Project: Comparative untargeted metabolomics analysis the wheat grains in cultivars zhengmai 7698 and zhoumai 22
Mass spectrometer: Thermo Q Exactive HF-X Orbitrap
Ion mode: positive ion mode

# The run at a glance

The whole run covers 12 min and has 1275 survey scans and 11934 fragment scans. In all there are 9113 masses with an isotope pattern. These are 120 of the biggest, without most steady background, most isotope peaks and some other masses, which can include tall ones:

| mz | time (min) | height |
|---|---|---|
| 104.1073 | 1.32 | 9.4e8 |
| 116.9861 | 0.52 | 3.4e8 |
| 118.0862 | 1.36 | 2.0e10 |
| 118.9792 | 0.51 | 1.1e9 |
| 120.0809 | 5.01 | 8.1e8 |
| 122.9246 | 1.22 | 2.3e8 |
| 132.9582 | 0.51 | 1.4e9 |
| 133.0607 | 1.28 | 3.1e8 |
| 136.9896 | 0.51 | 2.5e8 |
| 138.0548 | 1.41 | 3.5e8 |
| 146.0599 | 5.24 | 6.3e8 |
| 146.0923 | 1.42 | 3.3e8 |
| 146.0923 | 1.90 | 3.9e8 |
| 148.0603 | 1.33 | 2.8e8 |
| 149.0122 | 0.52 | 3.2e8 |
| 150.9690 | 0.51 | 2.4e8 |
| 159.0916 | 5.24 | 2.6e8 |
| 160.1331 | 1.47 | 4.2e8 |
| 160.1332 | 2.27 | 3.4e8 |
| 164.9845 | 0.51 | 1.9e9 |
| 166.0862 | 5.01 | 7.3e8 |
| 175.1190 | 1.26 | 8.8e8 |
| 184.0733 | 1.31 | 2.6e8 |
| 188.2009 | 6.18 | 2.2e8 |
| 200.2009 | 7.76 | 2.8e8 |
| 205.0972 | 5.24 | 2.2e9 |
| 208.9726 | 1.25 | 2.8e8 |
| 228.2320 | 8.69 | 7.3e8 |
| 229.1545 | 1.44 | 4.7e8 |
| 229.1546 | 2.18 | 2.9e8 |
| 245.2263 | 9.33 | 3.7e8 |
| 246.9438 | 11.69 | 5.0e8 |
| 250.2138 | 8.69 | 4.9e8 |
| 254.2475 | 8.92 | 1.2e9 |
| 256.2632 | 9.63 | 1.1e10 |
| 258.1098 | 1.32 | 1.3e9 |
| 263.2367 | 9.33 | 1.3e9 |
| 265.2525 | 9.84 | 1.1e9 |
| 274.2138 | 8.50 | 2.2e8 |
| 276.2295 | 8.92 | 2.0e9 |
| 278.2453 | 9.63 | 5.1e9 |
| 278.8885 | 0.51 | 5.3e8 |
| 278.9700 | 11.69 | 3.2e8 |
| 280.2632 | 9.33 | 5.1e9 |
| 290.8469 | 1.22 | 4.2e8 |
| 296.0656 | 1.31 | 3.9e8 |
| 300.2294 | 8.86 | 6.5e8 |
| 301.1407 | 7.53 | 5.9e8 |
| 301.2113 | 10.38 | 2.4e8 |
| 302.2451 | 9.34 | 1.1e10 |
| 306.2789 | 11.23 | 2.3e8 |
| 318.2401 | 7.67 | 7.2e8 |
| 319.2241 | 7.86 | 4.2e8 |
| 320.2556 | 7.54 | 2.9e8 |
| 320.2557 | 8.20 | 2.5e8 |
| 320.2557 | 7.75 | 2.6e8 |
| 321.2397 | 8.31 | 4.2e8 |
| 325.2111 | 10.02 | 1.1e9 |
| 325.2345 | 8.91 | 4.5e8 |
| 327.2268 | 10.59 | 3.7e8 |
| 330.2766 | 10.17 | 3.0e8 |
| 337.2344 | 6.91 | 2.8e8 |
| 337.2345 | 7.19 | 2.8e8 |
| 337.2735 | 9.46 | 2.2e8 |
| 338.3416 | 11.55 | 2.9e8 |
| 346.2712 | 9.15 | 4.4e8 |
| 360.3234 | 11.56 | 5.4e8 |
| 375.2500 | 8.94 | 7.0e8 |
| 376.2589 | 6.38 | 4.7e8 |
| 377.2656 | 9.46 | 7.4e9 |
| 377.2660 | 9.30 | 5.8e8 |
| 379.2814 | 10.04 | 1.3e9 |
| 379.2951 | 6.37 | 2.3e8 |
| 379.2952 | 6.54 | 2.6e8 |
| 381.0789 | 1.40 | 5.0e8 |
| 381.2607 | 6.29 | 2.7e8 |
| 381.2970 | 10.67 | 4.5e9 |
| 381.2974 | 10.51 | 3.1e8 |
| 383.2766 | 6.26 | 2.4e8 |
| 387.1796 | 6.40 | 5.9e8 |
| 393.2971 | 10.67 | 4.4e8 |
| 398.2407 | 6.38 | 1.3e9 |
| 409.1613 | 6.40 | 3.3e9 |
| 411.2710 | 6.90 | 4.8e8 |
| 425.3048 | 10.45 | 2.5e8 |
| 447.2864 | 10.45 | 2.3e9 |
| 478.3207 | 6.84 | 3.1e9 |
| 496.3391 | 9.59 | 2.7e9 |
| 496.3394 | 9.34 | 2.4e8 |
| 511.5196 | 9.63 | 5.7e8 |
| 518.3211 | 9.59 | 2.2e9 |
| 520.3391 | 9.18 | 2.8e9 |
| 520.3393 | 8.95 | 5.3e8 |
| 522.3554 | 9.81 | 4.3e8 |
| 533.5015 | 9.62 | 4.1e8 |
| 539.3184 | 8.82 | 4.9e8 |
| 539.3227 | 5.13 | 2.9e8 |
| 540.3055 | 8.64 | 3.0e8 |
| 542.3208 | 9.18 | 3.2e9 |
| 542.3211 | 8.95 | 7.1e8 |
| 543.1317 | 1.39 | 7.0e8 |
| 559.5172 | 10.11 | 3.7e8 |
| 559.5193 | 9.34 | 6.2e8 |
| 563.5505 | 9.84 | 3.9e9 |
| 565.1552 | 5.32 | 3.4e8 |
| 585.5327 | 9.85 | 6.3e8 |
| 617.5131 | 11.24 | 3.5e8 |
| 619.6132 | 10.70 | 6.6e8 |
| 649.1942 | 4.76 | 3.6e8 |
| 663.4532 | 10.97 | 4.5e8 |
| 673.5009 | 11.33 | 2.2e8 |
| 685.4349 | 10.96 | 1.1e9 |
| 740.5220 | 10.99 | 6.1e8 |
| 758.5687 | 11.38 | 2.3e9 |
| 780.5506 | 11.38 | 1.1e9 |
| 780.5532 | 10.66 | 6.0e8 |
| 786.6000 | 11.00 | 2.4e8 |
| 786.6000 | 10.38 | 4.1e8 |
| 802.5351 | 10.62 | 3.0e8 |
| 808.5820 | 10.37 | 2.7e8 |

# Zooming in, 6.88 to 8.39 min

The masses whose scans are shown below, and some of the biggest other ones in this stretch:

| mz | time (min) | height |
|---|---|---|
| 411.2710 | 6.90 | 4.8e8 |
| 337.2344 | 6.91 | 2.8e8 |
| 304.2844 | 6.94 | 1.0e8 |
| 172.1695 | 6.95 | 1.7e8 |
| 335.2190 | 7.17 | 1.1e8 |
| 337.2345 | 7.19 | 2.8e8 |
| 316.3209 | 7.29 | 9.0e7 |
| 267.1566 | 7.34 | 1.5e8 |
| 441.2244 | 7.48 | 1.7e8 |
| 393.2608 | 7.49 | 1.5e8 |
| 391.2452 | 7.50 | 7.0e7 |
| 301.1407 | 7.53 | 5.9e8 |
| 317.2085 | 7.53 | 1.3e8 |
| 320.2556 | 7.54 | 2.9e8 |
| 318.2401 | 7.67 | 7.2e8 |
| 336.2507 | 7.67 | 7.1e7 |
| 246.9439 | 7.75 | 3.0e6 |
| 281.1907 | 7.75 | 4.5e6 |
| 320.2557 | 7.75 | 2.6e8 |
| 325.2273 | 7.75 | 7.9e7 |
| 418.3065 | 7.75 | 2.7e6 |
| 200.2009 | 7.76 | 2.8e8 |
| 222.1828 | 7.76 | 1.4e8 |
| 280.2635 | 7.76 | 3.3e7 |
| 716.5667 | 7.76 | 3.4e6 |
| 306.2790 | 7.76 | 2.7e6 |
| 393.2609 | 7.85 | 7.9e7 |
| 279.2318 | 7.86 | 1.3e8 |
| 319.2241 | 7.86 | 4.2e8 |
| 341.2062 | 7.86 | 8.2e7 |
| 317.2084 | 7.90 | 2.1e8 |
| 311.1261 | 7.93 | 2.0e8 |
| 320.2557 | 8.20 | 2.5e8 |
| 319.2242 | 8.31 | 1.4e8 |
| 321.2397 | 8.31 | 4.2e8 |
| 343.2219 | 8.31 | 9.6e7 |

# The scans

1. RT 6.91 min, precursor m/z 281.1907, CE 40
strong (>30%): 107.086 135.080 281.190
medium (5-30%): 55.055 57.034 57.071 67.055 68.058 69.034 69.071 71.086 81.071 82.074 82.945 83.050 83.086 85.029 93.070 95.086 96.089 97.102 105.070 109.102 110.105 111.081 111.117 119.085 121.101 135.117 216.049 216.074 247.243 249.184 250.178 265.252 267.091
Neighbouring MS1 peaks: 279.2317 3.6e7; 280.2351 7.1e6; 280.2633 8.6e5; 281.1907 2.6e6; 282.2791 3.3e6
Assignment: Best ion formula, uncertain: C20H25O+. The call may need more than this one scan.
Assigned peaks: 55.055 C4H7+; 57.034 C3H5O+; 57.071 C4H9+; 67.055 C5H7+; 69.034 C4H5O+; 69.071 C5H9+; 71.086 C5H11+; 81.071 C6H9+; 83.050 C5H7O+; 83.086 C6H11+; 93.070 C7H9+; 95.086 C7H11+; 97.102 C7H13+; 105.070 C8H9+; 107.086 C8H11+; 109.102 C8H13+; 111.081 C7H11O+; 111.117 C8H15+; 119.085 C9H11+; 121.101 C9H13+; 135.080 C9H11O+; 135.117 C10H15+; 281.190 precursor

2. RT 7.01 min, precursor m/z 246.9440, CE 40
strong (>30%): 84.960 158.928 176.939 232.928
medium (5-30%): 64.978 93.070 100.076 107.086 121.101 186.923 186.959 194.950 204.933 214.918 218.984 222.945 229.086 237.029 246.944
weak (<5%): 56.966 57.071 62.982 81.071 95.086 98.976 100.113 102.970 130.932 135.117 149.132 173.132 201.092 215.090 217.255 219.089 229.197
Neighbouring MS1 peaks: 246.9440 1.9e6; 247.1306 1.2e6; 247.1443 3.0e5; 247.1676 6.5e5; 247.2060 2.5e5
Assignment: Reads as inorganic or metal-containing ion. The spectrum may be mixed.

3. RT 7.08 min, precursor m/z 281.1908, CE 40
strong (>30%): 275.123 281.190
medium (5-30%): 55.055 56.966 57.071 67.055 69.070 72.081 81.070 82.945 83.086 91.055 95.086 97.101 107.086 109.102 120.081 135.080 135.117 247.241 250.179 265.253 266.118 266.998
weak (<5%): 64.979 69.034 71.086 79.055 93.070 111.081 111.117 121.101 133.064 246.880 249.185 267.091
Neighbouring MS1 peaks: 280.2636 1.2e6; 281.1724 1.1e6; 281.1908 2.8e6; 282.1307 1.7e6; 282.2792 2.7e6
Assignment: By mass alone: 135.117 C10H15+, 121.101 C9H13+, 111.081 C7H11O+, 109.102 C8H13+, 107.086 C8H11+, 97.101 C7H13+, 95.086 C7H11+, 93.070 C7H9+, 91.055 C7H7+, 83.086 C6H11+, 81.070 C6H9+, 79.055 C6H7+, 72.081 C4H10N+, 69.070 C5H9+, 67.055 C5H7+, 57.071 C4H9+, 55.055 C4H7+.

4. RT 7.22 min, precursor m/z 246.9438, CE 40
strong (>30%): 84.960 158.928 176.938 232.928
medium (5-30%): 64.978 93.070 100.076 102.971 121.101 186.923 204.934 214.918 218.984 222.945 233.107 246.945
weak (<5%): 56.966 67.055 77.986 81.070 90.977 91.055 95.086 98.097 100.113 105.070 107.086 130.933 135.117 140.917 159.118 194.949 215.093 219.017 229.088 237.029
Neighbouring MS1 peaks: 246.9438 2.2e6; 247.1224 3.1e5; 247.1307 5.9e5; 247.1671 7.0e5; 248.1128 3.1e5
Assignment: Reads as inorganic or metal-containing ion. The spectrum may be mixed.

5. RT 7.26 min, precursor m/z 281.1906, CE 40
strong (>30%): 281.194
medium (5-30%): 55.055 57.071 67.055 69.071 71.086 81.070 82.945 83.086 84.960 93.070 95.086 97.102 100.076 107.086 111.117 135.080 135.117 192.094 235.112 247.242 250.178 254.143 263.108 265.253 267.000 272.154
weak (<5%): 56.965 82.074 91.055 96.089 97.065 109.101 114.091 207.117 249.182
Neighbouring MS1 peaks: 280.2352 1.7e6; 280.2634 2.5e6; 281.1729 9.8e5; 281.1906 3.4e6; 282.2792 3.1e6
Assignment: By mass alone: 135.117 C10H15+, 111.117 C8H15+, 109.101 C8H13+, 107.086 C8H11+, 97.102 C7H13+, 97.065 C6H9O+, 95.086 C7H11+, 93.070 C7H9+, 91.055 C7H7+, 83.086 C6H11+, 81.070 C6H9+, 71.086 C5H11+, 69.071 C5H9+, 67.055 C5H7+, 57.071 C4H9+, 55.055 C4H7+. Often a marker: 91.055 (benzyl or tropylium); isomers are possible.

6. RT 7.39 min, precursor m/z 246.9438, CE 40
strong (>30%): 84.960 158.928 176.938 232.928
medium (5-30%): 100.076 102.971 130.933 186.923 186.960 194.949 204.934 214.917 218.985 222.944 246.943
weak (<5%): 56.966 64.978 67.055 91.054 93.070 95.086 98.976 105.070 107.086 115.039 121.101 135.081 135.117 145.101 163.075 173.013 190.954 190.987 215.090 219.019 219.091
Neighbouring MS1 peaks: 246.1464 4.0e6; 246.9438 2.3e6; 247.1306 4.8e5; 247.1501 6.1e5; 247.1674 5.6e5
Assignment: Reads as inorganic or metal-containing ion.

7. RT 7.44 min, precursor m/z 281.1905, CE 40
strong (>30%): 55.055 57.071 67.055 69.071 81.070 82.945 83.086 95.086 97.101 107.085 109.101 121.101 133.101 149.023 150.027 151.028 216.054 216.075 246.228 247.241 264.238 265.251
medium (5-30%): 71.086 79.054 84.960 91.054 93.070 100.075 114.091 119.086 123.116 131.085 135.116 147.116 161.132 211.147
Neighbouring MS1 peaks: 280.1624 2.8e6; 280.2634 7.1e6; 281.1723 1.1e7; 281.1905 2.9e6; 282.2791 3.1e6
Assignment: By mass alone: 133.101 C10H13+, 131.085 C10H11+, 119.086 C9H11+, 109.101 C8H13+, 107.085 C8H11+, 97.101 C7H13+, 95.086 C7H11+, 93.070 C7H9+, 91.054 C7H7+, 83.086 C6H11+, 81.070 C6H9+, 79.054 C6H7+, 71.086 C5H11+, 69.071 C5H9+, 67.055 C5H7+, 57.071 C4H9+. Often a marker: 91.054 (benzyl or tropylium); isomers are possible. The spectrum may be mixed.

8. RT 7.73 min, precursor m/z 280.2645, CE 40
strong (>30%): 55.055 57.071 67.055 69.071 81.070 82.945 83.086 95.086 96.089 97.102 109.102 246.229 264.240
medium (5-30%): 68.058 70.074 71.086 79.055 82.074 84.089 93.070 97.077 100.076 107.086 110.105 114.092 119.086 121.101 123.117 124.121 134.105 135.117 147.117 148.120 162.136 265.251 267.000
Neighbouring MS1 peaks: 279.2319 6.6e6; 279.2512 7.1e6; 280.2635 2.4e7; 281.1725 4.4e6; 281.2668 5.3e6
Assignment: Best ion formula, uncertain: C18H34NO+.
Assigned peaks: 55.055 C4H7+; 57.071 C4H9+; 67.055 C5H7+; 69.071 C5H9+; 71.086 C5H11+; 79.055 C6H7+; 81.070 C6H9+; 83.086 C6H11+; 93.070 C7H9+; 95.086 C7H11+; 97.102 C7H13+; 100.076 C5H10NO+; 107.086 C8H11+; 109.102 C8H13+; 114.092 C6H12NO+; 119.086 C9H11+; 121.101 C9H13+; 123.117 C9H15+; 135.117 C10H15+; 147.117 C11H15+

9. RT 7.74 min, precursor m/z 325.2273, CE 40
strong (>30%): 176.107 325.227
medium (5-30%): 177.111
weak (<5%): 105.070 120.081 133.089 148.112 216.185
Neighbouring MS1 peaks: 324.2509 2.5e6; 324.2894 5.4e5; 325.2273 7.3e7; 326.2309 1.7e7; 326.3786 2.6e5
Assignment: Ion formula C21H29N2O+; adduct and structure open. Likely class: Benzene and substituted derivatives.
Assigned peaks: 176.107 C11H14NO+; 325.227 precursor

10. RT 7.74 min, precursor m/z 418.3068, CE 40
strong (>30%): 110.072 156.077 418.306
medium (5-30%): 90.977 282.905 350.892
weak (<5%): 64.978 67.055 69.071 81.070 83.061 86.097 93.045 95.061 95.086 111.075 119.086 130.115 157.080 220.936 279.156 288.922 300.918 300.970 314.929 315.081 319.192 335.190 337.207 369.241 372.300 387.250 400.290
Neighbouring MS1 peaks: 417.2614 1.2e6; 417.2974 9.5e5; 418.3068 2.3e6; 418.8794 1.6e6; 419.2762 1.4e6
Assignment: Ion C24H40N3O3+, likely [M+H]+ of C24H39N3O3; structure open. Likely class: Carboxylic acids and derivatives.
Assigned peaks: 93.045 C5H5N2+; 95.061 C5H7N2+; 110.072 C5H8N3+; 156.077 C6H10N3O2+; 418.306 precursor

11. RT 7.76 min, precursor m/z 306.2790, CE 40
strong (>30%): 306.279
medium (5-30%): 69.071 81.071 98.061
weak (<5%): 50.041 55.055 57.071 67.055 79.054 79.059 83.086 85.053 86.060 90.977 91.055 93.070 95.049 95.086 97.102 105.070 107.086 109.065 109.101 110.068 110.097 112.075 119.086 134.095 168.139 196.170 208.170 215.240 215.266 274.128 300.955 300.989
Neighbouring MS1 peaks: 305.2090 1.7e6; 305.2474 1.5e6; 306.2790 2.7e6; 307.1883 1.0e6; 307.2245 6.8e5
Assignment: Ion C20H36NO+, likely [M+H]+ of C20H35NO; structure open.
Assigned peaks: 55.055 C4H7+; 57.071 C4H9+; 67.055 C5H7+; 69.071 C5H9+; 79.054 C6H7+; 81.071 C6H9+; 83.086 C6H11+; 86.060 C4H8NO+; 91.055 C7H7+; 93.070 C7H9+; 95.049 C6H7O+; 95.086 C7H11+; 97.102 C7H13+; 98.061 C5H8NO+; 105.070 C8H9+; 107.086 C8H11+; 109.065 C7H9O+; 109.101 C8H13+; 110.097 C7H12N+; 112.075 C6H10NO+; 119.086 C9H11+; 168.139 C10H18NO+; 196.170 C12H22NO+; 208.170 C13H22NO+ (loss of C7H14); 306.279 precursor

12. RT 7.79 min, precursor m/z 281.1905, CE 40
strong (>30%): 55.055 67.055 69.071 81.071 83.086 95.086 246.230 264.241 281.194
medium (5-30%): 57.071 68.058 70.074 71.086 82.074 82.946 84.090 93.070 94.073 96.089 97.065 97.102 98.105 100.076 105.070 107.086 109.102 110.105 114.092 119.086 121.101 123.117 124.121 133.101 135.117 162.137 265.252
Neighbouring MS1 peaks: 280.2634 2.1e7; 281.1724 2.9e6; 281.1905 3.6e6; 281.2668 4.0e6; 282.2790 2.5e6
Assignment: By mass alone: 135.117 C10H15+, 133.101 C10H13+, 123.117 C9H15+, 121.101 C9H13+, 119.086 C9H11+, 109.102 C8H13+, 107.086 C8H11+, 105.070 C8H9+, 97.102 C7H13+, 97.065 C6H9O+, 95.086 C7H11+, 93.070 C7H9+, 83.086 C6H11+, 81.071 C6H9+, 71.086 C5H11+, 69.071 C5H9+, 67.055 C5H7+. The spectrum may be mixed.

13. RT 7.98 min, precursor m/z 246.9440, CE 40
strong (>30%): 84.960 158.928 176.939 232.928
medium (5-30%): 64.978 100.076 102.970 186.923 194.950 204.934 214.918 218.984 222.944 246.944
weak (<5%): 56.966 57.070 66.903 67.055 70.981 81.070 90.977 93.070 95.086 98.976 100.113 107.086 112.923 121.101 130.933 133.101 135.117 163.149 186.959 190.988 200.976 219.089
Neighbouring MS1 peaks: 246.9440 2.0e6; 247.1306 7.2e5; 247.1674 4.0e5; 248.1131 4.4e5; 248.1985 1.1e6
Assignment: Reads as inorganic or metal-containing ion.

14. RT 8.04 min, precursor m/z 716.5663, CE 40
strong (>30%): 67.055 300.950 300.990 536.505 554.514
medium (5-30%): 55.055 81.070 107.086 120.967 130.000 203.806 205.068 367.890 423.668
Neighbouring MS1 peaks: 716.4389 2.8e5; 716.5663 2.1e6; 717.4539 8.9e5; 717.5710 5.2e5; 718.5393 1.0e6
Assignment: Tentatively the lipid HexCer 34:1;O3 (C40H77NO9, [M+H]+).
Assigned peaks: 55.055 C4H7+; 67.055 C5H7+; 81.070 C6H9+; 107.086 C8H11+; 536.505 C34H66NO3+; 554.514 C34H68NO4+

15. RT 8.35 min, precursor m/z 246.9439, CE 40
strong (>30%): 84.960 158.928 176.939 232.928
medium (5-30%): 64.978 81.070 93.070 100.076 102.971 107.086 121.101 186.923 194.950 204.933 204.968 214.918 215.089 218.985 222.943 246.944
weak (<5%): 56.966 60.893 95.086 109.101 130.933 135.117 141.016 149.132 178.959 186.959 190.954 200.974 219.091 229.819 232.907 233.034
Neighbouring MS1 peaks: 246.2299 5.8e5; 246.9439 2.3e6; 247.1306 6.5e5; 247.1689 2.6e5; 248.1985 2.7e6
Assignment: Reads as inorganic or metal-containing ion.

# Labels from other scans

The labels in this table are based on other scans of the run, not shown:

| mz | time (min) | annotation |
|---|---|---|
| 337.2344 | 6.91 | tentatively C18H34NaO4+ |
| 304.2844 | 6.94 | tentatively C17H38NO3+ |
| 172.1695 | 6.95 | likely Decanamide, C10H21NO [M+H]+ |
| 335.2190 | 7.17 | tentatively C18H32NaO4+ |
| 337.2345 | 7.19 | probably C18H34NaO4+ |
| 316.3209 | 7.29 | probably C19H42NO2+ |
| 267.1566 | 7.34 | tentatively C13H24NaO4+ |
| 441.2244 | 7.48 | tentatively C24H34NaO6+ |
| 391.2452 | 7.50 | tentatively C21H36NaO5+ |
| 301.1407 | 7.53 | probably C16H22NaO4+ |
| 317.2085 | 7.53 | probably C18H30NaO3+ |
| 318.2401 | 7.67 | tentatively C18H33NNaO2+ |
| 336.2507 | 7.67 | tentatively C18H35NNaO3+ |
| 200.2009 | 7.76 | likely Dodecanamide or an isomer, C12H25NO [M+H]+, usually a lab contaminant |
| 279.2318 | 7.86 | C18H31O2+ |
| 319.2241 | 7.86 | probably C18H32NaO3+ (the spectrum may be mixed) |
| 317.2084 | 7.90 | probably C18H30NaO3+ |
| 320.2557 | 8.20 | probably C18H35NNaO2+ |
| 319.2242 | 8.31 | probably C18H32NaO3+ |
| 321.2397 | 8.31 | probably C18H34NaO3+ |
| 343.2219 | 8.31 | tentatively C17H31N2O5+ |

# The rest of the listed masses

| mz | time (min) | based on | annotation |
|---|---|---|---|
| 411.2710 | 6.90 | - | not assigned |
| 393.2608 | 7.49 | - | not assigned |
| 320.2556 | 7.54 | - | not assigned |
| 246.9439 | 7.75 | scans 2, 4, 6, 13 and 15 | probably an inorganic or metal-containing ion |
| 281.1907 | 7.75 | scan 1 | tentatively C20H25O+ |
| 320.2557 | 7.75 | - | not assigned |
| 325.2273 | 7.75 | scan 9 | C21H29N2O+ |
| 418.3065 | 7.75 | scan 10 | probably C24H39N3O3 [M+H]+ |
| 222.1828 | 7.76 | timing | probably [M+Na]+ of the molecule that gives 200.2009 (likely Dodecanamide or an isomer), usually a lab contaminant |
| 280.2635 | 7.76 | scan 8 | tentatively C18H34NO+ |
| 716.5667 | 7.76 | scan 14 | tentatively HexCer 34:1;O3, C40H77NO9 [M+H]+ |
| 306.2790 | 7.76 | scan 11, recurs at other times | probably C20H35NO [M+H]+ (perhaps background, or a peak's tail) |
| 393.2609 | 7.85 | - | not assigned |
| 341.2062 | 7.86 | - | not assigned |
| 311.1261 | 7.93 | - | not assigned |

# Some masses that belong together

- At 7.76 min, 2 masses probably come from one molecule, likely Dodecanamide or an isomer (C12H25NO), usually a lab contaminant: 200.2009 [M+H]+ and 222.1828 [M+Na]+.